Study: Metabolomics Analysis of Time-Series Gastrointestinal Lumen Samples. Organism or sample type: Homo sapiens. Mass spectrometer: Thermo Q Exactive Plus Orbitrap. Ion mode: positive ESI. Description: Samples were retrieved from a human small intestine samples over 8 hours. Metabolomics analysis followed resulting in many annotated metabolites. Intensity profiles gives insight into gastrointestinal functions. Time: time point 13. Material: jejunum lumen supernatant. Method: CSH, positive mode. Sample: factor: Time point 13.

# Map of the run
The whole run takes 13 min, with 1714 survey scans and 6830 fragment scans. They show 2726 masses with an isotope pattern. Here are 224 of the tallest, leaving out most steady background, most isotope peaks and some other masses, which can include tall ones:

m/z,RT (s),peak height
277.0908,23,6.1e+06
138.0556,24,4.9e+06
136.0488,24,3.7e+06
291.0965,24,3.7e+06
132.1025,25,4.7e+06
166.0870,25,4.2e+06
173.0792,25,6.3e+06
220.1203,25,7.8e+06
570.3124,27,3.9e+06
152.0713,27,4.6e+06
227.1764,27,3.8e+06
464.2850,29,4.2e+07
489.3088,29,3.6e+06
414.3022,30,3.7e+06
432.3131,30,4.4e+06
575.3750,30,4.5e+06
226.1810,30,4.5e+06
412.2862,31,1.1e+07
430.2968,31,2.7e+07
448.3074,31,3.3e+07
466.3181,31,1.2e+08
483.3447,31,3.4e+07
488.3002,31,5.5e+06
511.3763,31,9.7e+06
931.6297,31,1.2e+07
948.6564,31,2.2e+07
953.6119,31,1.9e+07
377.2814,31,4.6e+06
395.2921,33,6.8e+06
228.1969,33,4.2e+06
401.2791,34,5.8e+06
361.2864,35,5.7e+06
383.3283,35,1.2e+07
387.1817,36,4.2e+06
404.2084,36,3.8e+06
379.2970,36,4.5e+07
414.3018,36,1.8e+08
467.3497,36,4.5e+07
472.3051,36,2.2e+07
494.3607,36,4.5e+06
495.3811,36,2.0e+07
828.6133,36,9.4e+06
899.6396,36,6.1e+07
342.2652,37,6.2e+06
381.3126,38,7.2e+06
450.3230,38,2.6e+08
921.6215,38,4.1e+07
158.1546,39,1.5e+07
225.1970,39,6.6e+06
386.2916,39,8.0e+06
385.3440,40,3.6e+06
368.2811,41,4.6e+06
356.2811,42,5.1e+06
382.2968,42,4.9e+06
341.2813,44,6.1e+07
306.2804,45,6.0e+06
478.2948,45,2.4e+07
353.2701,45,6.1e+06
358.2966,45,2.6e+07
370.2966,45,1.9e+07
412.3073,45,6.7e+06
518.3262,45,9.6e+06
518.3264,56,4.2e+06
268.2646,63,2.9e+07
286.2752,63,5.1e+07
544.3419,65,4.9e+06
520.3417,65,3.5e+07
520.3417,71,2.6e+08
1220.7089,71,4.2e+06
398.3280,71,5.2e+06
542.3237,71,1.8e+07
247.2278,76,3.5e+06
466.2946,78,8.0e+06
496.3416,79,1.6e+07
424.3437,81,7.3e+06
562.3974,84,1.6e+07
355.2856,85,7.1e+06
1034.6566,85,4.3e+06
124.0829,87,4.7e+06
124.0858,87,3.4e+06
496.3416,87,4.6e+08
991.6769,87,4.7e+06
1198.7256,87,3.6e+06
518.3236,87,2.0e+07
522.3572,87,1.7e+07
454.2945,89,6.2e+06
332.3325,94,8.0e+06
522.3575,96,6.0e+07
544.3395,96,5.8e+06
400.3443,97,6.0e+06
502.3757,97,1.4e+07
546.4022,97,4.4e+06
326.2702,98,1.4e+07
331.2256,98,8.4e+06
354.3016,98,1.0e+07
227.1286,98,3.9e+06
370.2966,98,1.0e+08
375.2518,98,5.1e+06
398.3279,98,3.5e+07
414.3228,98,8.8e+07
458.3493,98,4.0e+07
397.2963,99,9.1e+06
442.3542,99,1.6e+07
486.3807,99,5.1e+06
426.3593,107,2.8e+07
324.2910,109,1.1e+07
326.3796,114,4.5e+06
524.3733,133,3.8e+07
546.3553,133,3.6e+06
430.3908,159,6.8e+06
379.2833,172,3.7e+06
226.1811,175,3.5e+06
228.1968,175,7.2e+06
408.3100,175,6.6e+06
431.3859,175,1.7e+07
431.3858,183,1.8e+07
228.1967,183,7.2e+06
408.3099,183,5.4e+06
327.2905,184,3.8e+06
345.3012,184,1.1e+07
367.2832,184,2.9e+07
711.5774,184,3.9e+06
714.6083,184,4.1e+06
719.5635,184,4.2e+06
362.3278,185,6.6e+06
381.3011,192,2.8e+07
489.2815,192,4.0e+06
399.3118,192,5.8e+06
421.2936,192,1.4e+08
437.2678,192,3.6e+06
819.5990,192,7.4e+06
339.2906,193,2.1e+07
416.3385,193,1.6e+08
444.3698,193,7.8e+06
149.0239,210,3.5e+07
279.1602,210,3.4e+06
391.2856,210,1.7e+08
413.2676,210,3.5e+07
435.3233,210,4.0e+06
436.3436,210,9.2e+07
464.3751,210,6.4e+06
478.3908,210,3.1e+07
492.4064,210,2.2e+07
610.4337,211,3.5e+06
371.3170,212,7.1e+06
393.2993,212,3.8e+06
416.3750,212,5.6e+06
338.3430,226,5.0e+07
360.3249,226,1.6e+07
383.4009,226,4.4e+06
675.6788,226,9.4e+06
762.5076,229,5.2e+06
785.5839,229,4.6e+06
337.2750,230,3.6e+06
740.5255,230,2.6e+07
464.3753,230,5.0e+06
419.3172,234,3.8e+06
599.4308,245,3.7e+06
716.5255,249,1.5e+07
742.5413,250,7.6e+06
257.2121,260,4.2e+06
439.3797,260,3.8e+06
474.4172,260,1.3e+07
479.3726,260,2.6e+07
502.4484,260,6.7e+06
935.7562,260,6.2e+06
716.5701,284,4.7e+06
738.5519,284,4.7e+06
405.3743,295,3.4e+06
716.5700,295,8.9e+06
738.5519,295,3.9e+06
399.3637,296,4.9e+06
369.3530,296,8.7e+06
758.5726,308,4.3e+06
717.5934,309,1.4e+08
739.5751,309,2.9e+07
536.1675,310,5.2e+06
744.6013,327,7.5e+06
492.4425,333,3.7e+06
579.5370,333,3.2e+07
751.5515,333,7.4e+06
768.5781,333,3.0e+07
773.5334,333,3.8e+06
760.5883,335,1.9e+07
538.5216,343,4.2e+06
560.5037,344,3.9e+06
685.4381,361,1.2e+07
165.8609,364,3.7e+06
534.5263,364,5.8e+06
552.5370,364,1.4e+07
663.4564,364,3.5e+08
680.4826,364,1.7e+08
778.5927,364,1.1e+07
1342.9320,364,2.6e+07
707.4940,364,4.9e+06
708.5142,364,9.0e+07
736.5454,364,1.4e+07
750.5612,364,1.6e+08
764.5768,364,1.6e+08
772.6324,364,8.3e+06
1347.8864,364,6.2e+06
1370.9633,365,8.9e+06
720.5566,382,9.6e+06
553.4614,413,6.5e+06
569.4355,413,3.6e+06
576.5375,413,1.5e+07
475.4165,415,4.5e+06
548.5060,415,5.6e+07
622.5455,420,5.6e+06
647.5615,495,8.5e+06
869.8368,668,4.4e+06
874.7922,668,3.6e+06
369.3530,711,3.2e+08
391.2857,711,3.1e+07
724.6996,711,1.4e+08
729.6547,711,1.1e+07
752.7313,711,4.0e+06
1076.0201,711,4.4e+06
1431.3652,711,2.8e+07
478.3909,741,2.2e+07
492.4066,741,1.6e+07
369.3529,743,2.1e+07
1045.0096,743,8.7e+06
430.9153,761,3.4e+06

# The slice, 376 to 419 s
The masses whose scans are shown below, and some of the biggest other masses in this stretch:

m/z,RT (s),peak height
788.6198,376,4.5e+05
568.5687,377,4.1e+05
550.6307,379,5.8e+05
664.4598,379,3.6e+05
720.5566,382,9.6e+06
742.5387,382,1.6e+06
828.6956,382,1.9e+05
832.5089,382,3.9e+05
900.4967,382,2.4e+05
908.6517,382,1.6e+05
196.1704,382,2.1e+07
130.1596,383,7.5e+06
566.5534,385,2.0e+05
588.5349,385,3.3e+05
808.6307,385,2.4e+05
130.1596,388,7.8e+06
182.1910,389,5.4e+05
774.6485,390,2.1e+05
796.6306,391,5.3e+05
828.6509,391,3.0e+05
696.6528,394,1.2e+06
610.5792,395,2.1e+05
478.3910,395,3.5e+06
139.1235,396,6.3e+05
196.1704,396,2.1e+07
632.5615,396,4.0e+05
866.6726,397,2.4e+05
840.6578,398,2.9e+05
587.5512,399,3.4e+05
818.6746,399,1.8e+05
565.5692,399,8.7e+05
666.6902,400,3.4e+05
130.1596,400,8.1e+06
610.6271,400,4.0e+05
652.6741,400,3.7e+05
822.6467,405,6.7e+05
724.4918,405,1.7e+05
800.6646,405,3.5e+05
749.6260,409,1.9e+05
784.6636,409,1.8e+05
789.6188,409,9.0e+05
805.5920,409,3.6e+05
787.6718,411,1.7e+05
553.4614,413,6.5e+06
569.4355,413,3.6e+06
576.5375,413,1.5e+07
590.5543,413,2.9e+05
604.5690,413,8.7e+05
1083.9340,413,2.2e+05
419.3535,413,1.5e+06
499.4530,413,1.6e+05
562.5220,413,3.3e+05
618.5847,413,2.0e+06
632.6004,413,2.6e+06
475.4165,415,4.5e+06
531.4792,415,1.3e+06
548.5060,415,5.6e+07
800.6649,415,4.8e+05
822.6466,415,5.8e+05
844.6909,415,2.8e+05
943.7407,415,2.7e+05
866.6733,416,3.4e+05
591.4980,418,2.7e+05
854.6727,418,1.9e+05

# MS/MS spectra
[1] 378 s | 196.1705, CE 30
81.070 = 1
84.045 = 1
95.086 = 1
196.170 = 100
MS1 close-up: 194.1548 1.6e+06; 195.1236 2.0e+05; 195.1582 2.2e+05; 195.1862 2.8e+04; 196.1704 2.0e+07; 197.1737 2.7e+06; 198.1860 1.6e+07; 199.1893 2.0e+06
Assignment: Ion formula C12H22NO+; adduct and structure open. Confidence 1.00.
Peak assignments:
  196.170 C12H22NO+ precursor
  95.086 C7H11+ (loss of C5H11NO)
  84.045 C4H6NO+ (loss of C8H16)
  81.070 C6H9+ (loss of C6H13NO)

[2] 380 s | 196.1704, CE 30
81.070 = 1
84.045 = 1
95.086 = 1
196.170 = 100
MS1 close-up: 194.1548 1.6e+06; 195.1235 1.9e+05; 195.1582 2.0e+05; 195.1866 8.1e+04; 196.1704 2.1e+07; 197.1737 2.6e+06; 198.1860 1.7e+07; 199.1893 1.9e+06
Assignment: Ion formula C12H22NO+; adduct and structure open. Confidence 1.00.
Peak assignments:
  196.170 C12H22NO+ precursor
  95.086 C7H11+ (loss of C5H11NO)
  84.045 C4H6NO+ (loss of C8H16)
  81.070 C6H9+ (loss of C6H13NO)

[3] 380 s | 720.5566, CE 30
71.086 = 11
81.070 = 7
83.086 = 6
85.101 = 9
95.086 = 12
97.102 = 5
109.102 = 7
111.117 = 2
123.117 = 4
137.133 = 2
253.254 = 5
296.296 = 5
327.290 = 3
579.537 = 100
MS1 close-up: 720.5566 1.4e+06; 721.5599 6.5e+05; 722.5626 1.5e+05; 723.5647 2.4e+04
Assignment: Lipid: PE 34:0 (C39H78NO8P, [M+H]+). Sum composition; the individual chains are not resolved.
Peak assignments:
  579.537 C37H71O4+ (loss of C2H8NO4P)
  296.296 C19H38NO+
  253.254 C17H33O+
  109.102 C8H13+
  97.102 C7H13+
  95.086 C7H11+
  85.101 C6H13+
  83.086 C6H11+
  81.070 C6H9+
  71.086 C5H11+

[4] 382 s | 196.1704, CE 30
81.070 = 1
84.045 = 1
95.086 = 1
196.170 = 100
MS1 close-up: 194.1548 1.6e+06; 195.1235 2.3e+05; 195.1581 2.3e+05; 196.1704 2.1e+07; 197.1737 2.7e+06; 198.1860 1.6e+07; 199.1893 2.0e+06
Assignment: Ion formula C12H22NO+; adduct and structure open. Confidence 1.00.
Peak assignments:
  196.170 C12H22NO+ precursor
  95.086 C7H11+ (loss of C5H11NO)
  84.045 C4H6NO+ (loss of C8H16)
  81.070 C6H9+ (loss of C6H13NO)

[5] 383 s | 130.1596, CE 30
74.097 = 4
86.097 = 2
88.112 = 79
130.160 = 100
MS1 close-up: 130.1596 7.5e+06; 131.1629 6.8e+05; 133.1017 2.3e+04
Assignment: Ion formula C8H20N+; adduct and structure open. Confidence 1.00. Class: Organonitrogen compounds.
Peak assignments:
  130.160 C8H20N+ precursor
  88.112 C5H14N+ (loss of C3H6)
  74.097 C4H12N+ (loss of C4H8)

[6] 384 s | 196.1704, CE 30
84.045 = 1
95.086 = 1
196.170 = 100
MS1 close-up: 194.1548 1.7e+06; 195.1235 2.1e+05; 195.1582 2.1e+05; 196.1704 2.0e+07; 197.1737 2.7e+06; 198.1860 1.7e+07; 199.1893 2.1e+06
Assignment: Ion formula C12H22NO+; adduct and structure open. Confidence 0.99.
Peak assignments:
  196.170 C12H22NO+ precursor
  95.086 C7H11+ (loss of C5H11NO)
  84.045 C4H6NO+ (loss of C8H16)

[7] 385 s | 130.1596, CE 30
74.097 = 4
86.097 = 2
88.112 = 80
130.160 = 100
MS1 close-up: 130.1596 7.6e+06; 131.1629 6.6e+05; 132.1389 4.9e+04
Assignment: Ion formula C8H20N+; adduct and structure open. Confidence 1.00. Class: Organonitrogen compounds.
Peak assignments:
  130.160 C8H20N+ precursor
  88.112 C5H14N+ (loss of C3H6)
  74.097 C4H12N+ (loss of C4H8)

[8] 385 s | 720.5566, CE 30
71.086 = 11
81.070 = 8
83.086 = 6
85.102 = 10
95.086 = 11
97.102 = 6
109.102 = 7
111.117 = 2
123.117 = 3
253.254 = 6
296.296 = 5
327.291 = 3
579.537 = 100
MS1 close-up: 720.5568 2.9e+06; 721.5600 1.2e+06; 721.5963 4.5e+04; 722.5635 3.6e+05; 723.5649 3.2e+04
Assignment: Level 3: PE 34:0 | C39H78NO8P | [M+H]+.
Peak assignments:
  579.537 C37H71O4+ (loss of C2H8NO4P)
  296.296 C19H38NO+
  253.254 C17H33O+
  109.102 C8H13+
  97.102 C7H13+
  95.086 C7H11+
  85.102 C6H13+
  83.086 C6H11+
  81.070 C6H9+
  71.086 C5H11+

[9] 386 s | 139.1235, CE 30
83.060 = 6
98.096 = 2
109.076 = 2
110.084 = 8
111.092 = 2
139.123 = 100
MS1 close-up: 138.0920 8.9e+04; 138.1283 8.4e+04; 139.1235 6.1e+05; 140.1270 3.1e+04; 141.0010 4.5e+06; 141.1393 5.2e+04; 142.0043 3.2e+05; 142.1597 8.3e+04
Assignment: Ion formula C8H15N2+; adduct and structure open. Confidence 0.99.
Peak assignments:
  139.123 C8H15N2+ precursor
  111.092 C6H11N2+ (loss of C2H4)
  109.076 C6H9N2+ (loss of C2H6)
  98.096 C6H12N+ (loss of C2H3N)
  83.060 C4H7N2+ (loss of C4H8)

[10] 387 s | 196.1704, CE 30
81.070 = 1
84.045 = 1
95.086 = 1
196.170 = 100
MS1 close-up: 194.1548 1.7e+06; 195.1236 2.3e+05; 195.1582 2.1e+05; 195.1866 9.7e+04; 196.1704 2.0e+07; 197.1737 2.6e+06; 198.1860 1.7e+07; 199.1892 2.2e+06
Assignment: Ion formula C12H22NO+; adduct and structure open. Confidence 1.00.
Peak assignments:
  196.170 C12H22NO+ precursor
  95.086 C7H11+ (loss of C5H11NO)
  84.045 C4H6NO+ (loss of C8H16)
  81.070 C6H9+ (loss of C6H13NO)

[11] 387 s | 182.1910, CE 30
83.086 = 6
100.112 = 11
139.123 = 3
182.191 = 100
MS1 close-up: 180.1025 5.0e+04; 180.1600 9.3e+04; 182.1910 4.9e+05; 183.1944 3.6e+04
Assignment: Ion formula C12H24N+; adduct and structure open. Confidence 1.00.
Peak assignments:
  182.191 C12H24N+ precursor
  100.112 C6H14N+ (loss of C6H10)
  83.086 C6H11+ (loss of C6H13N)

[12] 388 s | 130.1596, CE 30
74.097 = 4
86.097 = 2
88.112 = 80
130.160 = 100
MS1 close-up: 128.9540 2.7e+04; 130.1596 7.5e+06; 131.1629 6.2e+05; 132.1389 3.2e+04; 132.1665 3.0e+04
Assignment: Ion formula C8H20N+; adduct and structure open. Confidence 1.00. Class: Organonitrogen compounds.
Peak assignments:
  130.160 C8H20N+ precursor
  88.112 C5H14N+ (loss of C3H6)
  74.097 C4H12N+ (loss of C4H8)

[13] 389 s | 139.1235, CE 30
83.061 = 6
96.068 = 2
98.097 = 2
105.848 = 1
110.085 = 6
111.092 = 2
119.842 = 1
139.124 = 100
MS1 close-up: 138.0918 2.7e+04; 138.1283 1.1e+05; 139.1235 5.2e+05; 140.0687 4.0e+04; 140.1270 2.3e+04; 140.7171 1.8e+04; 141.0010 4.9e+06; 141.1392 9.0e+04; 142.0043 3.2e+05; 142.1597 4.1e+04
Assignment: Ion formula C8H15N2+; adduct and structure open. Confidence 1.00.
Peak assignments:
  139.124 C8H15N2+ precursor
  111.092 C6H11N2+ (loss of C2H4)
  98.097 C6H12N+ (loss of C2H3N)
  83.061 C4H7N2+ (loss of C4H8)

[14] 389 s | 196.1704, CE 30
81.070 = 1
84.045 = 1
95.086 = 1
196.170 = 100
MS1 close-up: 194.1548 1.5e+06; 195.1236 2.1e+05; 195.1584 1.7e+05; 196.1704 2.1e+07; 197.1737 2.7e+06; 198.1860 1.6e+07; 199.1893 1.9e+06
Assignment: Ion formula C12H22NO+; adduct and structure open. Confidence 1.00.
Peak assignments:
  196.170 C12H22NO+ precursor
  95.086 C7H11+ (loss of C5H11NO)
  84.045 C4H6NO+ (loss of C8H16)
  81.070 C6H9+ (loss of C6H13NO)

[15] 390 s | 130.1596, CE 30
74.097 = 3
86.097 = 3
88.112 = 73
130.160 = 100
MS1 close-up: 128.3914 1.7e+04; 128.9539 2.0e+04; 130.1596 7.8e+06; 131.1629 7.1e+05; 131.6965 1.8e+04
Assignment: Ion formula C8H20N+; adduct and structure open. Confidence 1.00. Class: Organonitrogen compounds.
Peak assignments:
  130.160 C8H20N+ precursor
  88.112 C5H14N+ (loss of C3H6)
  74.097 C4H12N+ (loss of C4H8)

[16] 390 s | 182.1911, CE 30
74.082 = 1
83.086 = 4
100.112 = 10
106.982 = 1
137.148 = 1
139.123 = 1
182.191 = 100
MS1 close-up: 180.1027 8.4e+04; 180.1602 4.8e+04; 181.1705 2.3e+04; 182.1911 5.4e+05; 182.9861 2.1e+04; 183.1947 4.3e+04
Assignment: Ion formula C12H24N+; adduct and structure open. Confidence 1.00.
Peak assignments:
  182.191 C12H24N+ precursor
  100.112 C6H14N+ (loss of C6H10)
  83.086 C6H11+ (loss of C6H13N)

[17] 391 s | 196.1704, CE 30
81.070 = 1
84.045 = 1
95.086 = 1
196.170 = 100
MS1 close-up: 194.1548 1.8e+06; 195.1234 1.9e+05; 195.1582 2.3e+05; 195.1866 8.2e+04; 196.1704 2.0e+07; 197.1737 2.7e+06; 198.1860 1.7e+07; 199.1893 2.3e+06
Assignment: Ion formula C12H22NO+; adduct and structure open. Confidence 1.00.
Peak assignments:
  196.170 C12H22NO+ precursor
  95.086 C7H11+ (loss of C5H11NO)
  84.045 C4H6NO+ (loss of C8H16)
  81.070 C6H9+ (loss of C6H13NO)

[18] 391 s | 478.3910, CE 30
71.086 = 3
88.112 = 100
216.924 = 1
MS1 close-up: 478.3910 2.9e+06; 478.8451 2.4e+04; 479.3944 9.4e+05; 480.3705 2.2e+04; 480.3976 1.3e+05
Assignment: Ion formula C29H52NO4+; adduct and structure open. Confidence 0.93. Class: Steroids and steroid derivatives.
Peak assignments:
  88.112 C5H14N+

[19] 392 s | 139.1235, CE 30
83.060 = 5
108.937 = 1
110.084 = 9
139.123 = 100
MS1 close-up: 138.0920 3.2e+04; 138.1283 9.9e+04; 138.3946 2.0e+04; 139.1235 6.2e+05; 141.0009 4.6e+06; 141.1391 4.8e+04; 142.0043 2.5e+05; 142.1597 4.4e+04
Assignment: Ion C8H15N2+, likely [M+H]+ of C8H14N2; structure open. Confidence 0.97.
Peak assignments:
  139.123 C8H15N2+ precursor
  83.060 C4H7N2+ (loss of C4H8)
Ranked candidates for C8H15N2 [M]+:
  C4mim, CCCCn1cc[n+](C)c1 (11%)
  something else (89%)

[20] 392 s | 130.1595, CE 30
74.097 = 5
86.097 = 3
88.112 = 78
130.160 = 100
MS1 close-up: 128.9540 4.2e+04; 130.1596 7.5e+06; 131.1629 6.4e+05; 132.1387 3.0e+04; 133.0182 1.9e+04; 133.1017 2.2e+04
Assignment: Ion formula C8H20N+; adduct and structure open. Confidence 1.00. Class: Organonitrogen compounds.
Peak assignments:
  130.160 C8H20N+ precursor
  88.112 C5H14N+ (loss of C3H6)
  74.097 C4H12N+ (loss of C4H8)

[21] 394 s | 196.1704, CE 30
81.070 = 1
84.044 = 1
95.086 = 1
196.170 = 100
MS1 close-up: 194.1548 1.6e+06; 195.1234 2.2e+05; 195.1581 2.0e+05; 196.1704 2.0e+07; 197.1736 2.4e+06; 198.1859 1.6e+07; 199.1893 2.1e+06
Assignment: Ion formula C12H22NO+; adduct and structure open. Confidence 1.00.
Peak assignments:
  196.170 C12H22NO+ precursor
  95.086 C7H11+ (loss of C5H11NO)
  84.044 C4H6NO+ (loss of C8H16)
  81.070 C6H9+ (loss of C6H13NO)

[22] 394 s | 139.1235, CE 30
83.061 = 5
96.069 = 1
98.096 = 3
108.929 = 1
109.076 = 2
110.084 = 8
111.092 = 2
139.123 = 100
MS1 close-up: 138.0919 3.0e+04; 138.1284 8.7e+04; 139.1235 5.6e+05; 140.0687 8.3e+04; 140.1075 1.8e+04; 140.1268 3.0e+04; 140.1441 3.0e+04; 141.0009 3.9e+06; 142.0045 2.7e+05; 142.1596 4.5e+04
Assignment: Ion formula C8H15N2+; adduct and structure open. Confidence 1.00.
Peak assignments:
  139.123 C8H15N2+ precursor
  111.092 C6H11N2+ (loss of C2H4)
  109.076 C6H9N2+ (loss of C2H6)
  98.096 C6H12N+ (loss of C2H3N)
  83.061 C4H7N2+ (loss of C4H8)

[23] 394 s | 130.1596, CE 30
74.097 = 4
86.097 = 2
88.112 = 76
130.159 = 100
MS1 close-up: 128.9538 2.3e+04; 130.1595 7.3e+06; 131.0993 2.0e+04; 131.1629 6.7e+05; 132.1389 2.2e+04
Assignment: Ion formula C8H20N+; adduct and structure open. Confidence 1.00. Class: Organonitrogen compounds.
Peak assignments:
  130.159 C8H20N+ precursor
  88.112 C5H14N+ (loss of C3H6)
  74.097 C4H12N+ (loss of C4H8)

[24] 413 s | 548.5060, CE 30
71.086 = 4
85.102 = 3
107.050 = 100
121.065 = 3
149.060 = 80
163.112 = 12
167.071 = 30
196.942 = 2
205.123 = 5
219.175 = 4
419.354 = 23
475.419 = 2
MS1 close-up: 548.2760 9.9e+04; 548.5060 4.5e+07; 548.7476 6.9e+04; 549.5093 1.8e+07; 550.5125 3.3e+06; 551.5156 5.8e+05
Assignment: Ion formula C35H66NO3+; adduct and structure open. Confidence 0.99. Class: Fatty Acyls.
Peak assignments:
  419.354 C27H47O3+ (loss of C8H19N)
  219.175 C15H23O+
  205.123 C13H17O2+
  167.071 C9H11O3+
  163.112 C11H15O+
  149.060 C9H9O2+
  107.050 C7H7O+

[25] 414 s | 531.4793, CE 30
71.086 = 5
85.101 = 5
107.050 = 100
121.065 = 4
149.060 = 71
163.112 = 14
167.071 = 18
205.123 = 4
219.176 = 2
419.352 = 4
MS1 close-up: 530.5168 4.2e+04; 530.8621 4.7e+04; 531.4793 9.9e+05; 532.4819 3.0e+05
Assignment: [M+H]+ of C35H62O3; probably Irganox 1076, CCCCCCCCCCCCCCCCCCOC(=O)CCc1cc(C(C)(C)C)c(O)c(C(C)(C)C)c1 or a near isomer. Confidence 0.77. Class: Fatty Acyls.
Peak assignments:
  167.071 C9H11O3+
  163.112 C11H15O+
  149.060 C9H9O2+
  107.050 C7H7O+
  85.101 C6H13+
  71.086 C5H11+

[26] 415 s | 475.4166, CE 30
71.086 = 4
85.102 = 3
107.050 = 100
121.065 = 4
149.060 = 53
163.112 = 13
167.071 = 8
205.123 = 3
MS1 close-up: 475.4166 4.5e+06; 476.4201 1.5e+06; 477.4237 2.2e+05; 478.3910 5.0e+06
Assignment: [M+H]+ of C31H54O3; probably octadecyl 3-(3-tert-butyl-4-hydroxyphenyl)propanoate, CCCCCCCCCCCCCCCCCCOC(=O)CCc1ccc(O)c(C(C)(C)C)c1 or a near isomer. Confidence 0.71. Class: Fatty Acyls.
Peak assignments:
  167.071 C9H11O3+
  163.112 C11H15O+
  149.060 C9H9O2+
  121.065 C8H9O+
  107.050 C7H7O+
  71.086 C5H11+

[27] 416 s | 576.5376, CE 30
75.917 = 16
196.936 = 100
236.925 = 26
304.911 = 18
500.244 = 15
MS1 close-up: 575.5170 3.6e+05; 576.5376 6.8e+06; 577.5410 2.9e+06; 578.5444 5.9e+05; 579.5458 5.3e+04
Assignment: Reads as inorganic or metal-containing ion. Confidence 0.80.

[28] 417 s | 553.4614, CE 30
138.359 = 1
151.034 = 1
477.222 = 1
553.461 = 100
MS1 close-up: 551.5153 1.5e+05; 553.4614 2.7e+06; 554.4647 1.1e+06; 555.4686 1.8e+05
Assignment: Ion formula C35H62NaO3+; adduct and structure open. Another ion of the same compound would help confirm this.

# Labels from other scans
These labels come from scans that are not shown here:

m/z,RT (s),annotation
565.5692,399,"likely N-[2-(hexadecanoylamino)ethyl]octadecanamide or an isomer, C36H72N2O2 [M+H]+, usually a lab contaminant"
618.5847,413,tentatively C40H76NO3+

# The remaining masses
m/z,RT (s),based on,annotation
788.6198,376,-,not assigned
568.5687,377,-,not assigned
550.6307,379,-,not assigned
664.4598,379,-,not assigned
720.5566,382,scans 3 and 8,"PE 34:0, C39H78NO8P [M+H]+"
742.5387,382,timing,probably [M+Na]+ of the molecule that gives 720.5566 (PE 34:0)
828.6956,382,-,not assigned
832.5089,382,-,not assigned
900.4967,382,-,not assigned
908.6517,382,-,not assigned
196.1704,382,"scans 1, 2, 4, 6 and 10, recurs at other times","C12H22NO+ (perhaps background, or a peak's tail)"
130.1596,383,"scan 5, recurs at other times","C8H20N+ (perhaps background, or a peak's tail)"
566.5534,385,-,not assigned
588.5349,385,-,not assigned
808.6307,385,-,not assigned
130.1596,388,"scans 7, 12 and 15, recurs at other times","C8H20N+ (perhaps background, or a peak's tail)"
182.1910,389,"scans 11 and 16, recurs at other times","C12H24N+ (perhaps background, or a peak's tail)"
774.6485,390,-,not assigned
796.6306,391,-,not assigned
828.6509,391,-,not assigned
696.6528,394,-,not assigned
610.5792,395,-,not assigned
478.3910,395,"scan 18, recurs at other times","C29H52NO4+ (perhaps background, or a peak's tail)"
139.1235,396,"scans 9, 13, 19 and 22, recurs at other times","probably C8H14N2 [M+H]+ (perhaps background, or a peak's tail)"
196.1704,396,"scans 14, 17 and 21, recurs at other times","C12H22NO+ (perhaps background, or a peak's tail)"
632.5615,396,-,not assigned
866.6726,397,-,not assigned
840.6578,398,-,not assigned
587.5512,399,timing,"probably [M+Na]+ of the molecule that gives 565.5692 (likely N-[2-(hexadecanoylamino)ethyl]octadecanamide or an isomer), usually a lab contaminant"
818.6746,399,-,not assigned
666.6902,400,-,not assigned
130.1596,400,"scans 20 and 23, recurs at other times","C8H20N+ (perhaps background, or a peak's tail)"
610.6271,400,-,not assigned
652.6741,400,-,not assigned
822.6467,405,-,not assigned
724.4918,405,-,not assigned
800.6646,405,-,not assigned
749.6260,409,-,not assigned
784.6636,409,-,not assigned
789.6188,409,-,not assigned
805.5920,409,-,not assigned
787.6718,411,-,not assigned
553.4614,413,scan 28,"probably C35H62NaO3+, which with 569.4355 and 1083.9340 fits [M+Na]+ of C35H62O3"
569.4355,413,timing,probably [M+K]+ of the molecule that gives 553.4614 (C35H62O3)
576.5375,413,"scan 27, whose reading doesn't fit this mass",not assigned
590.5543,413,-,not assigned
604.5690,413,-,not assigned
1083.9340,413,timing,probably [2M+Na]+ of the molecule that gives 553.4614 (C35H62O3)
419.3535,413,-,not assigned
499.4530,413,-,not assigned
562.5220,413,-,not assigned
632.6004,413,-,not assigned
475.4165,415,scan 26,"likely octadecyl 3-(3-tert-butyl-4-hydroxyphenyl)propanoate or an isomer, C31H54O3 [M+H]+, usually a lab contaminant"
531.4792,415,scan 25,"likely Irganox 1076 or an isomer, C35H62O3 [M+H]+, usually a lab contaminant"
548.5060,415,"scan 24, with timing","probably [M+NH4]+ of the molecule that gives 531.4792 (likely Irganox 1076 or an isomer), usually a lab contaminant"
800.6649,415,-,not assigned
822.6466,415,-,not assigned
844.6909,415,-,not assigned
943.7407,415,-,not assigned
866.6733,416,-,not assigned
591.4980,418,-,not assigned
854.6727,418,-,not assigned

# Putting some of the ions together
- At 382 s, 2 masses probably come from one molecule, PE 34:0 (C39H78NO8P): 720.5566 [M+H]+ and 742.5387 [M+Na]+.
- At 399 s, 2 masses probably come from one molecule, likely N-[2-(hexadecanoylamino)ethyl]octadecanamide or an isomer (C36H72N2O2), usually a lab contaminant: 565.5692 [M+H]+ and 587.5512 [M+Na]+.
- At 413 s, 3 masses probably come from one molecule, C35H62O3: 553.4614 [M+Na]+, 569.4355 [M+K]+ and 1083.9340 [2M+Na]+.
- At 415 s, 2 masses probably come from one molecule, likely Irganox 1076 or an isomer (C35H62O3), usually a lab contaminant: 531.4792 [M+H]+ and 548.5060 [M+NH4]+.